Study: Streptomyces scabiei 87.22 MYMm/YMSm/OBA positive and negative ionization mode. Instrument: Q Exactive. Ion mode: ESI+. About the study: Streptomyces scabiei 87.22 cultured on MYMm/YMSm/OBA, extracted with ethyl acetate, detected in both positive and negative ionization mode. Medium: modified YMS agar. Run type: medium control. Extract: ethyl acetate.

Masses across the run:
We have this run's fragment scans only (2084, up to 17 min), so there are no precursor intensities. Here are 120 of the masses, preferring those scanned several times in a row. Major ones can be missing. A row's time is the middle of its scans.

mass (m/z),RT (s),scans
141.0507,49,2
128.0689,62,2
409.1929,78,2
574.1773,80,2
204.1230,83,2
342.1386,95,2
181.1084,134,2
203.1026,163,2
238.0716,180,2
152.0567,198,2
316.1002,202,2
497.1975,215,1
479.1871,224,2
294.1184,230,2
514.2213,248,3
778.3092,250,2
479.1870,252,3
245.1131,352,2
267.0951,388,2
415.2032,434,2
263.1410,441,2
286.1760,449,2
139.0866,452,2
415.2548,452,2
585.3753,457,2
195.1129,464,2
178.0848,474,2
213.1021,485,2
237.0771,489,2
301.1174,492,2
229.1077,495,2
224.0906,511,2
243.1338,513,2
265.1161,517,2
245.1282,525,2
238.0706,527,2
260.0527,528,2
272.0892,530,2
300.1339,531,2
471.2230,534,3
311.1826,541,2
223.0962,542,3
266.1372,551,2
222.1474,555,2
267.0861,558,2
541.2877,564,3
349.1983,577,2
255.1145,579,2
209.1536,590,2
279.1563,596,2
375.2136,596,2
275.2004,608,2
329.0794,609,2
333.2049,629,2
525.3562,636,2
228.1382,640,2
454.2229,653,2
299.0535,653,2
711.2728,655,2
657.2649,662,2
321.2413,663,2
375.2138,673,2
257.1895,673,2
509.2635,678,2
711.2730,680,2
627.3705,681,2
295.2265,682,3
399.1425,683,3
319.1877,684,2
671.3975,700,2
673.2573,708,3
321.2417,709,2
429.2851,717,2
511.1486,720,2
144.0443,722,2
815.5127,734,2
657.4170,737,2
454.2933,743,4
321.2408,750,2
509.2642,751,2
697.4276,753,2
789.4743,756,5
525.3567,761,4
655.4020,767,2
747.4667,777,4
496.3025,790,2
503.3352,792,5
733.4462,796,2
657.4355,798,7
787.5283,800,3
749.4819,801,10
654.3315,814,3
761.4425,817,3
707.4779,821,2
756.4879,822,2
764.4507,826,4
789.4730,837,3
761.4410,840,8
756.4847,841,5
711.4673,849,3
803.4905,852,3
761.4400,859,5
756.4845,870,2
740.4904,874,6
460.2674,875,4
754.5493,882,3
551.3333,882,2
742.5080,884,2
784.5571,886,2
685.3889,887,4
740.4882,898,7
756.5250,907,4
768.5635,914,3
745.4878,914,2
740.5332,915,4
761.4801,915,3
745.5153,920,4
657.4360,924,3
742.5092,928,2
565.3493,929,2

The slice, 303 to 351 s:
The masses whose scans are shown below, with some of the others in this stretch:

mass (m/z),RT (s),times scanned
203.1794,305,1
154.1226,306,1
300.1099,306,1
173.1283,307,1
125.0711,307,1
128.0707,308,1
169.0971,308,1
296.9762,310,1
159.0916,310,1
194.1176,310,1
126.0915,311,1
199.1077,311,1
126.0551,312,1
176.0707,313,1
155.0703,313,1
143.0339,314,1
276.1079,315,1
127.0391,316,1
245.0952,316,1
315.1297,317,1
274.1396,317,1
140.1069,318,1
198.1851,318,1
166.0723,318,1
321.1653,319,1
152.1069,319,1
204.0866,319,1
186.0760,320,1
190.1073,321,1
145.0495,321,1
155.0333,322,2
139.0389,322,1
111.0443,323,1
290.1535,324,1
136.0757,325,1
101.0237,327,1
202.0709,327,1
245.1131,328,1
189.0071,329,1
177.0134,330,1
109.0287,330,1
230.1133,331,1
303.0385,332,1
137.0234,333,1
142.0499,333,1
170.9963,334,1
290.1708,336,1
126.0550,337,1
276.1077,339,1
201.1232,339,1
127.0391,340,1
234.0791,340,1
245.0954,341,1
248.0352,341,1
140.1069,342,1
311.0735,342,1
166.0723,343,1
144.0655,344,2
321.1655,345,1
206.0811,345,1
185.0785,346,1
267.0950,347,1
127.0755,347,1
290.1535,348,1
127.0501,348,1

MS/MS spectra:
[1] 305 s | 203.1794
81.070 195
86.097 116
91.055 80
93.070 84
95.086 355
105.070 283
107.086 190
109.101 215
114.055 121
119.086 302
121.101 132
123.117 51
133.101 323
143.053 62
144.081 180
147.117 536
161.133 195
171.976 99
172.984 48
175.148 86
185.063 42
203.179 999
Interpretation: The ion is best explained as C15H23+.
Fragment ions: 81.070: C6H9+ (C9H14 lost) | 91.055: C7H7+ (C8H16 lost) | 93.070: C7H9+ (C8H14 lost) | 95.086: C7H11+ (C8H12 lost) | 105.070: C8H9+ (C7H14 lost) | 107.086: C8H11+ (C7H12 lost) | 109.101: C8H13+ (C7H10 lost) | 119.086: C9H11+ (C6H12 lost) | 121.101: C9H13+ (C6H10 lost) | 123.117: C9H15+ (C6H8 lost) | 133.101: C10H13+ (C5H10 lost) | 147.117: C11H15+ (C4H8 lost) | 161.133: C12H17+ (C3H6 lost) | 175.148: C13H19+ (C2H4 lost) | 203.179: precursor

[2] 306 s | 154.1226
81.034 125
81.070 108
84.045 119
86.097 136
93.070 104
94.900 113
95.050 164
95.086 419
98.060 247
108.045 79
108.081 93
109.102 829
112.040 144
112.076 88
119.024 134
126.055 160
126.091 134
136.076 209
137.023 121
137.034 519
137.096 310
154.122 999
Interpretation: Ion formula C9H16NO+; adduct and structure open. Estimated probability 0.99.
Fragment ions: 81.034: C5H5O+ (C4H11N lost) | 81.070: C6H9+ (C3H7NO lost) | 84.045: C4H6NO+ (C5H10 lost) | 86.097: C5H12N+ (C4H4O lost) | 93.070: C7H9+ (C2H7NO lost) | 95.050: C6H7O+ (C3H9N lost) | 95.086: C7H11+ (C2H5NO lost) | 98.060: C5H8NO+ (C4H8 lost) | 108.081: C7H10N+ (C2H6O lost) | 109.102: C8H13+ (CH3NO lost) | 112.076: C6H10NO+ (C3H6 lost) | 126.091: C7H12NO+ (C2H4 lost) | 137.096: C9H13O+ (NH3 lost) | 154.122: precursor

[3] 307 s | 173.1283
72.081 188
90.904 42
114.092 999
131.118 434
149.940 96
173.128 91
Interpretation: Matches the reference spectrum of N-(4-acetamidobutyl)acetamide. Formula C8H16N2O2, ion [M+H]+, structure CC(=O)NCCCCNC(C)=O. No standard was run, so an isomer is possible.
Fragment ions: 72.081: C4H10N+ (C4H7NO2 lost) | 114.092: C6H12NO+ from *CCCCNC(C)=O | 131.118: C6H15N2O+ (C2H2O lost) | 173.128: precursor

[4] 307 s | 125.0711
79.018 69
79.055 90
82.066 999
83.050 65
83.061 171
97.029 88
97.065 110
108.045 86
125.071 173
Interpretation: Ion formula C6H9N2O+; adduct and structure open. Estimated probability 0.98.
Fragment ions: 79.018: C5H3O+ (CH6N2 lost) | 82.066: C5H8N+ (HNCO lost) | 83.050: C5H7O+ (CH2N2 lost) | 83.061: C4H7N2+ (C2H2O lost) | 108.045: C6H6NO+ (NH3 lost) | 125.071: precursor

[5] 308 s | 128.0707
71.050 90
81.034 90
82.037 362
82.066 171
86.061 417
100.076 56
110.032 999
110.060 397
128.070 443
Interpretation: Tentative composition C6H10NO2+. This spectrum alone may not be enough to confirm it.

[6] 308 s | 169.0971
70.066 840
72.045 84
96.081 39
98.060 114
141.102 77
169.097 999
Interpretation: Likely Cyclo(-Ala-Pro), CC1N=C(O)C2CCCN2C1=O (C8H12N2O2, [M+H]+). Estimated probability 0.71.
Candidates for C8H12N2O2 [M+H]+, with the chance of each: 71% Cyclo(-Ala-Pro), CC1N=C(O)C2CCCN2C1=O | 29% not listed
Fragment ions: 70.066: C4H8N+ pyrrolinium (proline/pyrrolidine immonium) | 72.045: C3H6NO+ (C5H7NO lost) | 96.081: C6H10N+ (C2H3NO2 lost) | 98.060: C5H8NO+ (C3H5NO lost) | 141.102: C7H13N2O+ (CO lost) | 169.097: precursor

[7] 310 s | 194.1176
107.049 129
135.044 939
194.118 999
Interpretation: Ion formula C11H16NO2+; adduct and structure open. Estimated probability 1.00.
Fragment ions: 107.049: C7H7O+ (C4H9NO lost) | 135.044: C8H7O2+ (C3H9N lost) | 194.118: precursor

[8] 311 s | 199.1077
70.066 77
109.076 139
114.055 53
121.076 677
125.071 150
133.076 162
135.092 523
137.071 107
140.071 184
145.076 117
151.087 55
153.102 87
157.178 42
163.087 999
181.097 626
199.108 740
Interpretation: C9H15N2O3+; most likely C9H14N2O3 as [M+H]+. No structure assigned. Estimated probability 0.98.
Candidates for C9H14N2O3 [M+H]+, with the chance of each: 26% 2-Methyl-3-(2',3',4'-trihydroxybutyl)pyrazine, Cc1nccnc1CC(O)C(O)CO | 22% 4-(6-methylpyrazin-2-yl)butane-1,2,3-triol, Cc1cncc(CC(O)C(O)CO)n1 | 52% not listed
Fragment ions: 70.066: C4H8N+ (C5H7NO3 lost) | 109.076: C6H9N2+ (C3H6O3 lost) | 114.055: C5H8NO2+ (C4H7NO lost) | 121.076: C7H9N2+ (C2H6O3 lost) | 125.071: C6H9N2O+ (C3H6O2 lost) | 133.076: C8H9N2+ | 135.092: C8H11N2+ (CH2O2 + H2O lost) | 137.071: C7H9N2O+ (C2H6O2 lost) | 140.071: C7H10NO2+ (C2H5NO lost) | 145.076: C9H9N2+ (3 H2O lost) | 151.087: C8H11N2O+ (CH4O2 lost) | 153.102: C8H13N2O+ (CH2O2 lost) | 163.087: C9H11N2O+ (2 H2O lost) | 181.097: C9H13N2O2+ (H2O lost) | 199.108: precursor

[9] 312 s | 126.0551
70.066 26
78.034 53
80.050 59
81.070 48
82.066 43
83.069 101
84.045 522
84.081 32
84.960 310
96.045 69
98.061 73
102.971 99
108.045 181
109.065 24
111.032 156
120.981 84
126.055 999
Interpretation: C6H8NO2+; most likely C6H7NO2 as [M+H]+. No structure assigned. Estimated probability 0.92.
Candidates for C6H7NO2 [M+H]+, with the chance of each: 4% 1-(3-hydroxy-1H-pyrrol-2-yl)ethanone, CC(=O)c1[nH]ccc1O | 4% CC(=O)c1cc[nH]c1O (in silico) | 4% 1-(5-hydroxy-1H-pyrrol-2-yl)ethanone, CC(=O)c1ccc(O)[nH]1 | 88% not listed
Fragment ions: 70.066: C4H8N+ (C2O2 lost) | 78.034: C5H4N+ (CH4O2 lost) | 80.050: C5H6N+ (CH2O2 lost) | 82.066: C5H8N+ (CO2 lost) | 84.045: C4H6NO+ (C2H2O lost) | 96.045: C5H6NO+ (CH2O lost) | 98.061: C5H8NO+ (CO lost) | 108.045: C6H6NO+ (H2O lost) | 111.032: C5H5NO2+• | 126.055: precursor

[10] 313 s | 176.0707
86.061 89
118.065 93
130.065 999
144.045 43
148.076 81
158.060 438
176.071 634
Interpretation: C10H10NO2+; most likely C10H9NO2 as [M+H]+. No structure assigned. Estimated probability 0.93.
Fragment ions: 118.065: C8H8N+ (C2H2O2 lost) | 130.065: C9H8N+ (CH2O2 lost) | 144.045: C9H6NO+ (CH4O lost) | 148.076: C9H10NO+ (CO lost) | 158.060: C10H8NO+ (H2O lost) | 176.071: precursor

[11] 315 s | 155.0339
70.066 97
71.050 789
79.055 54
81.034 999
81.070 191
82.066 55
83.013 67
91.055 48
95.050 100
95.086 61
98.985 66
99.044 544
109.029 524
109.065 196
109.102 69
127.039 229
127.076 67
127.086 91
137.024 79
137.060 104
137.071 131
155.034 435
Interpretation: Likely patulin, O=C1C=C2C(=CCOC2O)O1 or a close isomer (C7H6O4, [M+H]+). Estimated probability 0.73.
Candidates for C7H6O4 [M+H]+, with the chance of each: 48% patulin, O=C1C=C2C(=CCOC2O)O1 | 6% neopatulin, O=C1C=C2COC(O)C=C2O1 | 46% not listed
Fragment ions: 71.050: C4H7O+ (C3O3 lost) | 81.034: C5H5O+ (C2H2O3 lost) | 83.013: C4H3O2+ (C3H4O2 lost) | 99.044: C5H7O2+ (C2O2 lost) | 109.029: C6H5O2+ (CH2O2 lost) | 127.039: C6H7O3+ (CO lost) | 137.024: C7H5O3+ (H2O lost) | 155.034: precursor

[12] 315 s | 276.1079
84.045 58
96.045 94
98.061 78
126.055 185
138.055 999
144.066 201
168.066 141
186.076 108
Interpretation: Ion formula C11H18NO7+; adduct and structure open. Estimated probability 1.00.
Fragment ions: 84.045: C4H6NO+ (C7H12O6 lost) | 96.045: C5H6NO+ (C6H12O6 lost) | 98.061: C5H8NO+ (C6H10O6 lost) | 126.055: C6H8NO2+ (C5H10O5 lost) | 138.055: C7H8NO2+ (C4H10O5 lost) | 144.066: C6H10NO3+ (C5H8O4 lost) | 168.066: C8H10NO3+ (C3H8O4 lost) | 186.076: C8H12NO4+ (C3H6O3 lost)

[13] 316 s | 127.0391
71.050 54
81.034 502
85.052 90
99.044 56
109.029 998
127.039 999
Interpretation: Ion formula C6H7O3+; adduct and structure open. May be an in-source fragment. Estimated probability 1.00.
Fragment ions: 71.050: C4H7O+ (C2O2 lost) | 81.034: C5H5O+ (CH2O2 lost) | 99.044: C5H7O2+ (CO lost) | 109.029: C6H5O2+ (H2O lost) | 127.039: precursor

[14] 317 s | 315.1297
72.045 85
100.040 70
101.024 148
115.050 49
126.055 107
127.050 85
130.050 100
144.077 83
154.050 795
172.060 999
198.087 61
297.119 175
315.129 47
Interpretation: C12H19N4O6+; most likely C12H18N4O6 as [M+H]+. No structure assigned. Estimated probability 0.89.
Fragment ions: 72.045: C3H6NO+ | 100.040: C4H6NO2+ | 101.024: C4H5O3+ | 115.050: C4H7N2O2+ | 126.055: C6H8NO2+ (C6H11N3O4 lost) | 127.050: C5H7N2O2+ (C7H12N2O4 lost) | 130.050: C5H8NO3+ (C7H11N3O3 lost) | 144.077: C5H10N3O2+ (C7H9NO4 lost) | 154.050: C7H8NO3+ (C5H11N3O3 lost) | 172.060: C7H10NO4+ (C5H9N3O2 lost) | 198.087: C8H12N3O3+ (C4H7NO3 lost) | 297.119: C12H17N4O5+ (H2O lost) | 315.129: precursor

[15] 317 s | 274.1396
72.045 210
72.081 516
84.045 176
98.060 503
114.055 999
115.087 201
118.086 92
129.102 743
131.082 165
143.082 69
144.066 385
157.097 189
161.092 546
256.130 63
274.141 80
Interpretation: C11H20N3O5+; most likely C11H19N3O5 as [M+H]+. No structure assigned. Estimated probability 0.95.
Candidates for C11H19N3O5 [M+H]+, with the chance of each: 13% CNC(=O)CCC(NC(=O)CCNC(C)=O)C(=O)O (in silico) | 12% CC(=O)NC(C)C(=O)NC(C)C(=O)NC(C)C(=O)O | 75% not listed
Fragment ions: 72.045: C3H6NO+ | 72.081: C4H10N+ | 84.045: C4H6NO+ (C7H14N2O4 lost) | 98.060: C5H8NO+ (C6H12N2O4 lost) | 114.055: C5H8NO2+ (C6H12N2O3 lost) | 115.087: C5H11N2O+ (C6H9NO4 lost) | 118.086: C5H12NO2+ (C6H8N2O3 lost) | 129.102: C6H13N2O+ (C5H7NO4 lost) | 131.082: C5H11N2O2+ (C6H9NO3 lost) | 143.082: C6H11N2O2+ (C5H9NO3 lost) | 144.066: C6H10NO3+ (C5H10N2O2 lost) | 157.097: C7H13N2O2+ (C4H7NO3 lost) | 161.092: C6H13N2O3+ (C5H7NO2 lost) | 256.130: C11H18N3O4+ (H2O lost) | 274.141: precursor

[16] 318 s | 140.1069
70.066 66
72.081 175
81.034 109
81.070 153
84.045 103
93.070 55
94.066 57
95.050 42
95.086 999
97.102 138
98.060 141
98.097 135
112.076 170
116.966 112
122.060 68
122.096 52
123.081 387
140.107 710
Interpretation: Ion formula C8H14NO+; adduct and structure open. Estimated probability 1.00.
Fragment ions: 70.066: C4H8N+ (C4H6O lost) | 72.081: C4H10N+ (C4H4O lost) | 81.034: C5H5O+ (C3H9N lost) | 81.070: C6H9+ (C2H5NO lost) | 84.045: C4H6NO+ (C4H8 lost) | 93.070: C7H9+ (CH5NO lost) | 94.066: C6H8N+ (C2H6O lost) | 95.050: C6H7O+ (C2H7N lost) | 95.086: C7H11+ (CH3NO lost) | 97.102: C7H13+ (HNCO lost) | 98.060: C5H8NO+ (C3H6 lost) | 98.097: C6H12N+ (C2H2O lost) | 112.076: C6H10NO+ (C2H4 lost) | 122.096: C8H12N+ (H2O lost) | 123.081: C8H11O+ (NH3 lost) | 140.107: precursor

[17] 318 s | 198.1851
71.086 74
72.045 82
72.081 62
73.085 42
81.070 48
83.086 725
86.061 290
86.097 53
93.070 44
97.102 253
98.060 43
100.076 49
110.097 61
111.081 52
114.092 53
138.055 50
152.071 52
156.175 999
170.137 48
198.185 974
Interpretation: C12H24NO+; most likely C12H23NO as [M+H]+. No structure assigned. Estimated probability 0.83.
Fragment ions: 71.086: C5H11+ (C7H13NO lost) | 72.045: C3H6NO+ (C9H18 lost) | 72.081: C4H10N+ (C8H14O lost) | 81.070: C6H9+ (C6H15NO lost) | 83.086: C6H11+ (C6H13NO lost) | 86.061: C4H8NO+ (C8H16 lost) | 86.097: C5H12N+ (C7H12O lost) | 93.070: C7H9+ | 97.102: C7H13+ (C5H11NO lost) | 98.060: C5H8NO+ (C7H16 lost) | 100.076: C5H10NO+ (C7H14 lost) | 110.097: C7H12N+ (C5H12O lost) | 111.081: C7H11O+ (C5H13N lost) | 114.092: C6H12NO+ (C6H12 lost) | 156.175: C10H22N+ (C2H2O lost) | 198.185: precursor

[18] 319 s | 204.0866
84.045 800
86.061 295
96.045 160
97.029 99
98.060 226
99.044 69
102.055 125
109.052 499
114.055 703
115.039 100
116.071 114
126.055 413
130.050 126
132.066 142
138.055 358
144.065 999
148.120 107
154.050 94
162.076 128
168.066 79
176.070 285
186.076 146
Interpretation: Ion formula C8H14NO5+; adduct and structure open. Estimated probability 0.99.
Fragment ions: 84.045: C4H6NO+ (C4H8O4 lost) | 86.061: C4H8NO+ (C4H6O4 lost) | 96.045: C5H6NO+ (C3H8O4 lost) | 97.029: C5H5O2+ (C3H9NO3 lost) | 98.060: C5H8NO+ (C3H6O4 lost) | 99.044: C5H7O2+ (C3H7NO3 lost) | 102.055: C4H8NO2+ (C4H6O3 lost) | 109.052: C6H7NO+• | 114.055: C5H8NO2+ (C3H6O3 lost) | 115.039: C5H7O3+ (C3H7NO2 lost) | 116.071: C5H10NO2+ (C3H4O3 lost) | 126.055: C6H8NO2+ (C2H6O3 lost) | 130.050: C5H8NO3+ (C3H6O2 lost) | 132.066: C5H10NO3+ (C3H4O2 lost) | 138.055: C7H8NO2+ | 144.065: C6H10NO3+ (C2H4O2 lost) | 154.050: C7H8NO3+ | 162.076: C6H12NO4+ (C2H2O lost) | 168.066: C8H10NO3+ (2 H2O lost) | 186.076: C8H12NO4+ (H2O lost)

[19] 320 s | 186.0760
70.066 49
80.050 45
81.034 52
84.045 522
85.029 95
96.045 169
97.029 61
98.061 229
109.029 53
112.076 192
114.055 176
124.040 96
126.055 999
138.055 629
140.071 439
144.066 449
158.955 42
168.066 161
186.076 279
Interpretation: Ion formula C8H12NO4+; adduct and structure open. Estimated probability 1.00.
Fragment ions: 70.066: C4H8N+ (C4H4O4 lost) | 80.050: C5H6N+ (C3H6O4 lost) | 81.034: C5H5O+ (C3H7NO3 lost) | 84.045: C4H6NO+ (C4H6O3 lost) | 85.029: C4H5O2+ (C4H7NO2 lost) | 96.045: C5H6NO+ (C3H6O3 lost) | 97.029: C5H5O2+ (C3H7NO2 lost) | 98.061: C5H8NO+ (C3H4O3 lost) | 109.029: C6H5O2+ (C2H7NO2 lost) | 112.076: C6H10NO+ (C2H2O3 lost) | 114.055: C5H8NO2+ (C3H4O2 lost) | 124.040: C6H6NO2+ (C2H6O2 lost) | 126.055: C6H8NO2+ (C2H4O2 lost) | 138.055: C7H8NO2+ (CH4O2 lost) | 140.071: C7H10NO2+ (CH2O2 lost) | 144.066: C6H10NO3+ (C2H2O lost) | 168.066: C8H10NO3+ (H2O lost) | 186.076: precursor

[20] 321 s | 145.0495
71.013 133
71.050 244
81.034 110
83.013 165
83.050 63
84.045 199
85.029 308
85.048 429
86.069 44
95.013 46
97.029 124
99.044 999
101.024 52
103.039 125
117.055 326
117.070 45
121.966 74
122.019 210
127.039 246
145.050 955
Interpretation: Ion formula C6H9O4+; adduct and structure open. Estimated probability 1.00.
Fragment ions: 71.013: C3H3O2+ (C3H6O2 lost) | 71.050: C4H7O+ (C2H2O3 lost) | 81.034: C5H5O+ (CH2O2 + H2O lost) | 83.013: C4H3O2+ (C2H6O2 lost) | 83.050: C5H7O+ (CH2O3 lost) | 85.029: C4H5O2+ (C2H4O2 lost) | 95.013: C5H3O2+ | 97.029: C5H5O2+ (CH4O2 lost) | 99.044: C5H7O2+ (CH2O2 lost) | 101.024: C4H5O3+ (C2H4O lost) | 103.039: C4H7O3+ (C2H2O lost) | 117.055: C5H9O3+ (CO lost) | 127.039: C6H7O3+ (H2O lost) | 145.050: precursor

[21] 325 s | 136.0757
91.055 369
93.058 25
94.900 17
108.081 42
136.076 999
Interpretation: Ion formula C8H10NO+; adduct and structure open. Estimated probability 1.00.
Fragment ions: 91.055: C7H7+ (CH3NO lost) | 108.081: C7H10N+ (CO lost) | 136.076: precursor

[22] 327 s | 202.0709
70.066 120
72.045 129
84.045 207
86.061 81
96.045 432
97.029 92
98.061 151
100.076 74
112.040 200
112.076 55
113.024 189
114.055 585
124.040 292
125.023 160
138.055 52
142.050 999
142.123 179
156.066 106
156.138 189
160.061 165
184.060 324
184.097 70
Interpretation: Ion formula C8H12NO5+; adduct and structure open. Estimated probability 1.00.
Candidates, with the chance of each: 22% CC(=O)NC1C(=O)OC(CO)C(O)C1O as [M+H-H2O]+ | 12% CC(=O)NC1=CC(O)C(CO)OC1=O as [M+H]+ | 5% CC(=O)NC1C2OCC(O2)C2OC12O as [M+H]+ | 61% not listed
Fragment ions: 70.066: C4H8N+ (C4H4O5 lost) | 72.045: C3H6NO+ (C5H6O4 lost) | 84.045: C4H6NO+ (C4H6O4 lost) | 86.061: C4H8NO+ (C4H4O4 lost) | 96.045: C5H6NO+ (C3H6O4 lost) | 97.029: C5H5O2+ (C3H7NO3 lost) | 98.061: C5H8NO+ (C3H4O4 lost) | 100.076: C5H10NO+ (C3H2O4 lost) | 112.040: C5H6NO2+ (C3H6O3 lost) | 112.076: C6H10NO+ (C2H2O4 lost) | 113.024: C5H5O3+ (C3H7NO2 lost) | 114.055: C5H8NO2+ (C3H4O3 lost) | 124.040: C6H6NO2+ (C2H6O3 lost) | 125.023: C6H5O3+ (C2H7NO2 lost) | 138.055: C7H8NO2+ (CH2O2 + H2O lost) | 142.050: C6H8NO3+ (C2H4O2 lost) | 156.066: C7H10NO3+ (CH2O2 lost) | 160.061: C6H10NO4+ (C2H2O lost) | 184.060: C8H10NO4+ (H2O lost)

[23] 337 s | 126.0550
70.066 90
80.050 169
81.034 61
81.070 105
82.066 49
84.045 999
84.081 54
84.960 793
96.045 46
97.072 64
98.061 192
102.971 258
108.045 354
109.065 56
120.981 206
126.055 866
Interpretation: C6H8NO2+; most likely C6H7NO2 as [M+H]+. No structure assigned. Estimated probability 0.93.
Candidates for C6H7NO2 [M+H]+, with the chance of each: 4% 1-(3-hydroxy-1H-pyrrol-2-yl)ethanone, CC(=O)c1[nH]ccc1O | 4% CC(=O)c1cc[nH]c1O (in silico) | 4% 1-(5-hydroxy-1H-pyrrol-2-yl)ethanone, CC(=O)c1ccc(O)[nH]1 | 88% not listed
Fragment ions: 70.066: C4H8N+ (C2O2 lost) | 80.050: C5H6N+ (CH2O2 lost) | 81.034: C5H5O+ (CH3NO lost) | 82.066: C5H8N+ (CO2 lost) | 84.045: C4H6NO+ (C2H2O lost) | 96.045: C5H6NO+ (CH2O lost) | 98.061: C5H8NO+ (CO lost) | 108.045: C6H6NO+ (H2O lost) | 126.055: precursor

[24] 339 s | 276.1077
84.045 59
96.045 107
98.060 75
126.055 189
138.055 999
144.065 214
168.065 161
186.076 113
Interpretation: Ion formula C11H18NO7+; adduct and structure open. Estimated probability 1.00.
Fragment ions: 84.045: C4H6NO+ (C7H12O6 lost) | 96.045: C5H6NO+ (C6H12O6 lost) | 98.060: C5H8NO+ (C6H10O6 lost) | 126.055: C6H8NO2+ (C5H10O5 lost) | 138.055: C7H8NO2+ (C4H10O5 lost) | 144.065: C6H10NO3+ (C5H8O4 lost) | 168.065: C8H10NO3+ (C3H8O4 lost) | 186.076: C8H12NO4+ (C3H6O3 lost)

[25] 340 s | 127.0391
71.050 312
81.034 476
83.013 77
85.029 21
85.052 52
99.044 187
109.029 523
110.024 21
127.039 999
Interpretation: Ion formula C6H7O3+; adduct and structure open. Estimated probability 1.00.
Fragment ions: 71.050: C4H7O+ (C2O2 lost) | 81.034: C5H5O+ (CH2O2 lost) | 83.013: C4H3O2+ (C2H4O lost) | 85.029: C4H5O2+ (C2H2O lost) | 99.044: C5H7O2+ (CO lost) | 109.029: C6H5O2+ (H2O lost) | 127.039: precursor

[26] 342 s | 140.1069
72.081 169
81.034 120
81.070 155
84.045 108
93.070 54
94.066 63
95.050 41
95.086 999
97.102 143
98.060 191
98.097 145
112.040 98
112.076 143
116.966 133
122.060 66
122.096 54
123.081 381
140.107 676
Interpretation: Ion formula C8H14NO+; adduct and structure open. Estimated probability 1.00.
Fragment ions: 72.081: C4H10N+ (C4H4O lost) | 81.034: C5H5O+ (C3H9N lost) | 81.070: C6H9+ (C2H5NO lost) | 84.045: C4H6NO+ (C4H8 lost) | 93.070: C7H9+ (CH5NO lost) | 94.066: C6H8N+ (C2H6O lost) | 95.050: C6H7O+ (C2H7N lost) | 95.086: C7H11+ (CH3NO lost) | 97.102: C7H13+ (HNCO lost) | 98.060: C5H8NO+ (C3H6 lost) | 98.097: C6H12N+ (C2H2O lost) | 112.076: C6H10NO+ (C2H4 lost) | 122.096: C8H12N+ (H2O lost) | 123.081: C8H11O+ (NH3 lost) | 140.107: precursor

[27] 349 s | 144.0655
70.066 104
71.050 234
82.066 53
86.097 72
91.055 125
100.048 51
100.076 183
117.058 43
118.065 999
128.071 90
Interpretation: Ion formula C6H10NO3+; adduct and structure open. Much of the strong signal is not assigned to this ion.

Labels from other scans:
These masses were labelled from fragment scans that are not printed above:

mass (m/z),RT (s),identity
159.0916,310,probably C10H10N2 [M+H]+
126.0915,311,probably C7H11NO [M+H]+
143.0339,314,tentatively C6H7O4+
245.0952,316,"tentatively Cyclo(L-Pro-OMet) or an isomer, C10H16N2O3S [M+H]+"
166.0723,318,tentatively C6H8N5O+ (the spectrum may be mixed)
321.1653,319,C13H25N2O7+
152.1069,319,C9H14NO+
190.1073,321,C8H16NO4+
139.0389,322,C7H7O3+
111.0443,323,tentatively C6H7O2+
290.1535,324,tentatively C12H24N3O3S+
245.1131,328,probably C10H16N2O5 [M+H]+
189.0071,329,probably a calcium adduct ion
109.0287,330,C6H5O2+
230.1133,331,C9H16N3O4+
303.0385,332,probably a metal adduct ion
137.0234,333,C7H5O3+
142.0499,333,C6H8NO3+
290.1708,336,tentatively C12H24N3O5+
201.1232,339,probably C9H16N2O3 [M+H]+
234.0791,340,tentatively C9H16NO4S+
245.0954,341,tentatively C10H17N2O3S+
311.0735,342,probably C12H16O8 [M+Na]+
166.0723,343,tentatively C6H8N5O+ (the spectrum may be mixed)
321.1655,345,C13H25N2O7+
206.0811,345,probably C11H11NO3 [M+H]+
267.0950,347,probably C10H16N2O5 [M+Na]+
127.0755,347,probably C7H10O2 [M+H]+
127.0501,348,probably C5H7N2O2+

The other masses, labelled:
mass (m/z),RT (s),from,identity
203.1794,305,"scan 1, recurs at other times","C15H23+ (perhaps background, or a peak's tail)"
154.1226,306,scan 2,C9H16NO+
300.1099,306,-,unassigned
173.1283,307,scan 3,"putatively N-(4-acetamidobutyl)acetamide, C8H16N2O2 [M+H]+"
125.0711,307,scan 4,C6H9N2O+
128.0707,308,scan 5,tentatively C6H10NO2+
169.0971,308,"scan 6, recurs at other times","likely Cyclo(-Ala-Pro), C8H12N2O2 [M+H]+ (perhaps background, or a peak's tail)"
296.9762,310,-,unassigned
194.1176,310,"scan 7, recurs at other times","C11H16NO2+ (perhaps background, or a peak's tail)"
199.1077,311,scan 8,probably C9H14N2O3 [M+H]+
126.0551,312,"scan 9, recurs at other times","probably C6H7NO2 [M+H]+ (perhaps background, or a peak's tail)"
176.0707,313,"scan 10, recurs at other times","probably C10H9NO2 [M+H]+ (perhaps background, or a peak's tail)"
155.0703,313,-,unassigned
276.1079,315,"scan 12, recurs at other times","C11H18NO7+ (perhaps background, or a peak's tail)"
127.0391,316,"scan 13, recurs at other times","C6H7O3+ (perhaps background, or a peak's tail)"
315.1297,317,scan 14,probably C12H18N4O6 [M+H]+
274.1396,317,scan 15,probably C11H19N3O5 [M+H]+
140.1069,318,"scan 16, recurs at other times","C8H14NO+ (perhaps background, or a peak's tail)"
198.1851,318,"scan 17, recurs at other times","probably C12H23NO [M+H]+ (perhaps background, or a peak's tail)"
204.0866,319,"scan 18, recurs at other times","C8H14NO5+ (perhaps background, or a peak's tail)"
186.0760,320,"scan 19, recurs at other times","C8H12NO4+ (perhaps background, or a peak's tail)"
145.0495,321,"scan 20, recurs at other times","C6H9O4+ (perhaps background, or a peak's tail)"
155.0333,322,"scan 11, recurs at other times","likely patulin or an isomer, C7H6O4 [M+H]+ (perhaps background, or a peak's tail)"
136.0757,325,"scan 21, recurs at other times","C8H10NO+ (perhaps background, or a peak's tail)"
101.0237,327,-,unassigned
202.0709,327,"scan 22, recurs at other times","C8H12NO5+ (perhaps background, or a peak's tail)"
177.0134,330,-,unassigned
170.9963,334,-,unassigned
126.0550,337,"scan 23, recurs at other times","probably C6H7NO2 [M+H]+ (perhaps background, or a peak's tail)"
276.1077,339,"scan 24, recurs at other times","C11H18NO7+ (perhaps background, or a peak's tail)"
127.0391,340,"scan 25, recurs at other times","C6H7O3+ (perhaps background, or a peak's tail)"
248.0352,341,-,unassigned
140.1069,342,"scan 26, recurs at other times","C8H14NO+ (perhaps background, or a peak's tail)"
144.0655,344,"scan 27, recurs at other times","probably C6H10NO3+ (the spectrum may be mixed) (perhaps background, or a peak's tail)"
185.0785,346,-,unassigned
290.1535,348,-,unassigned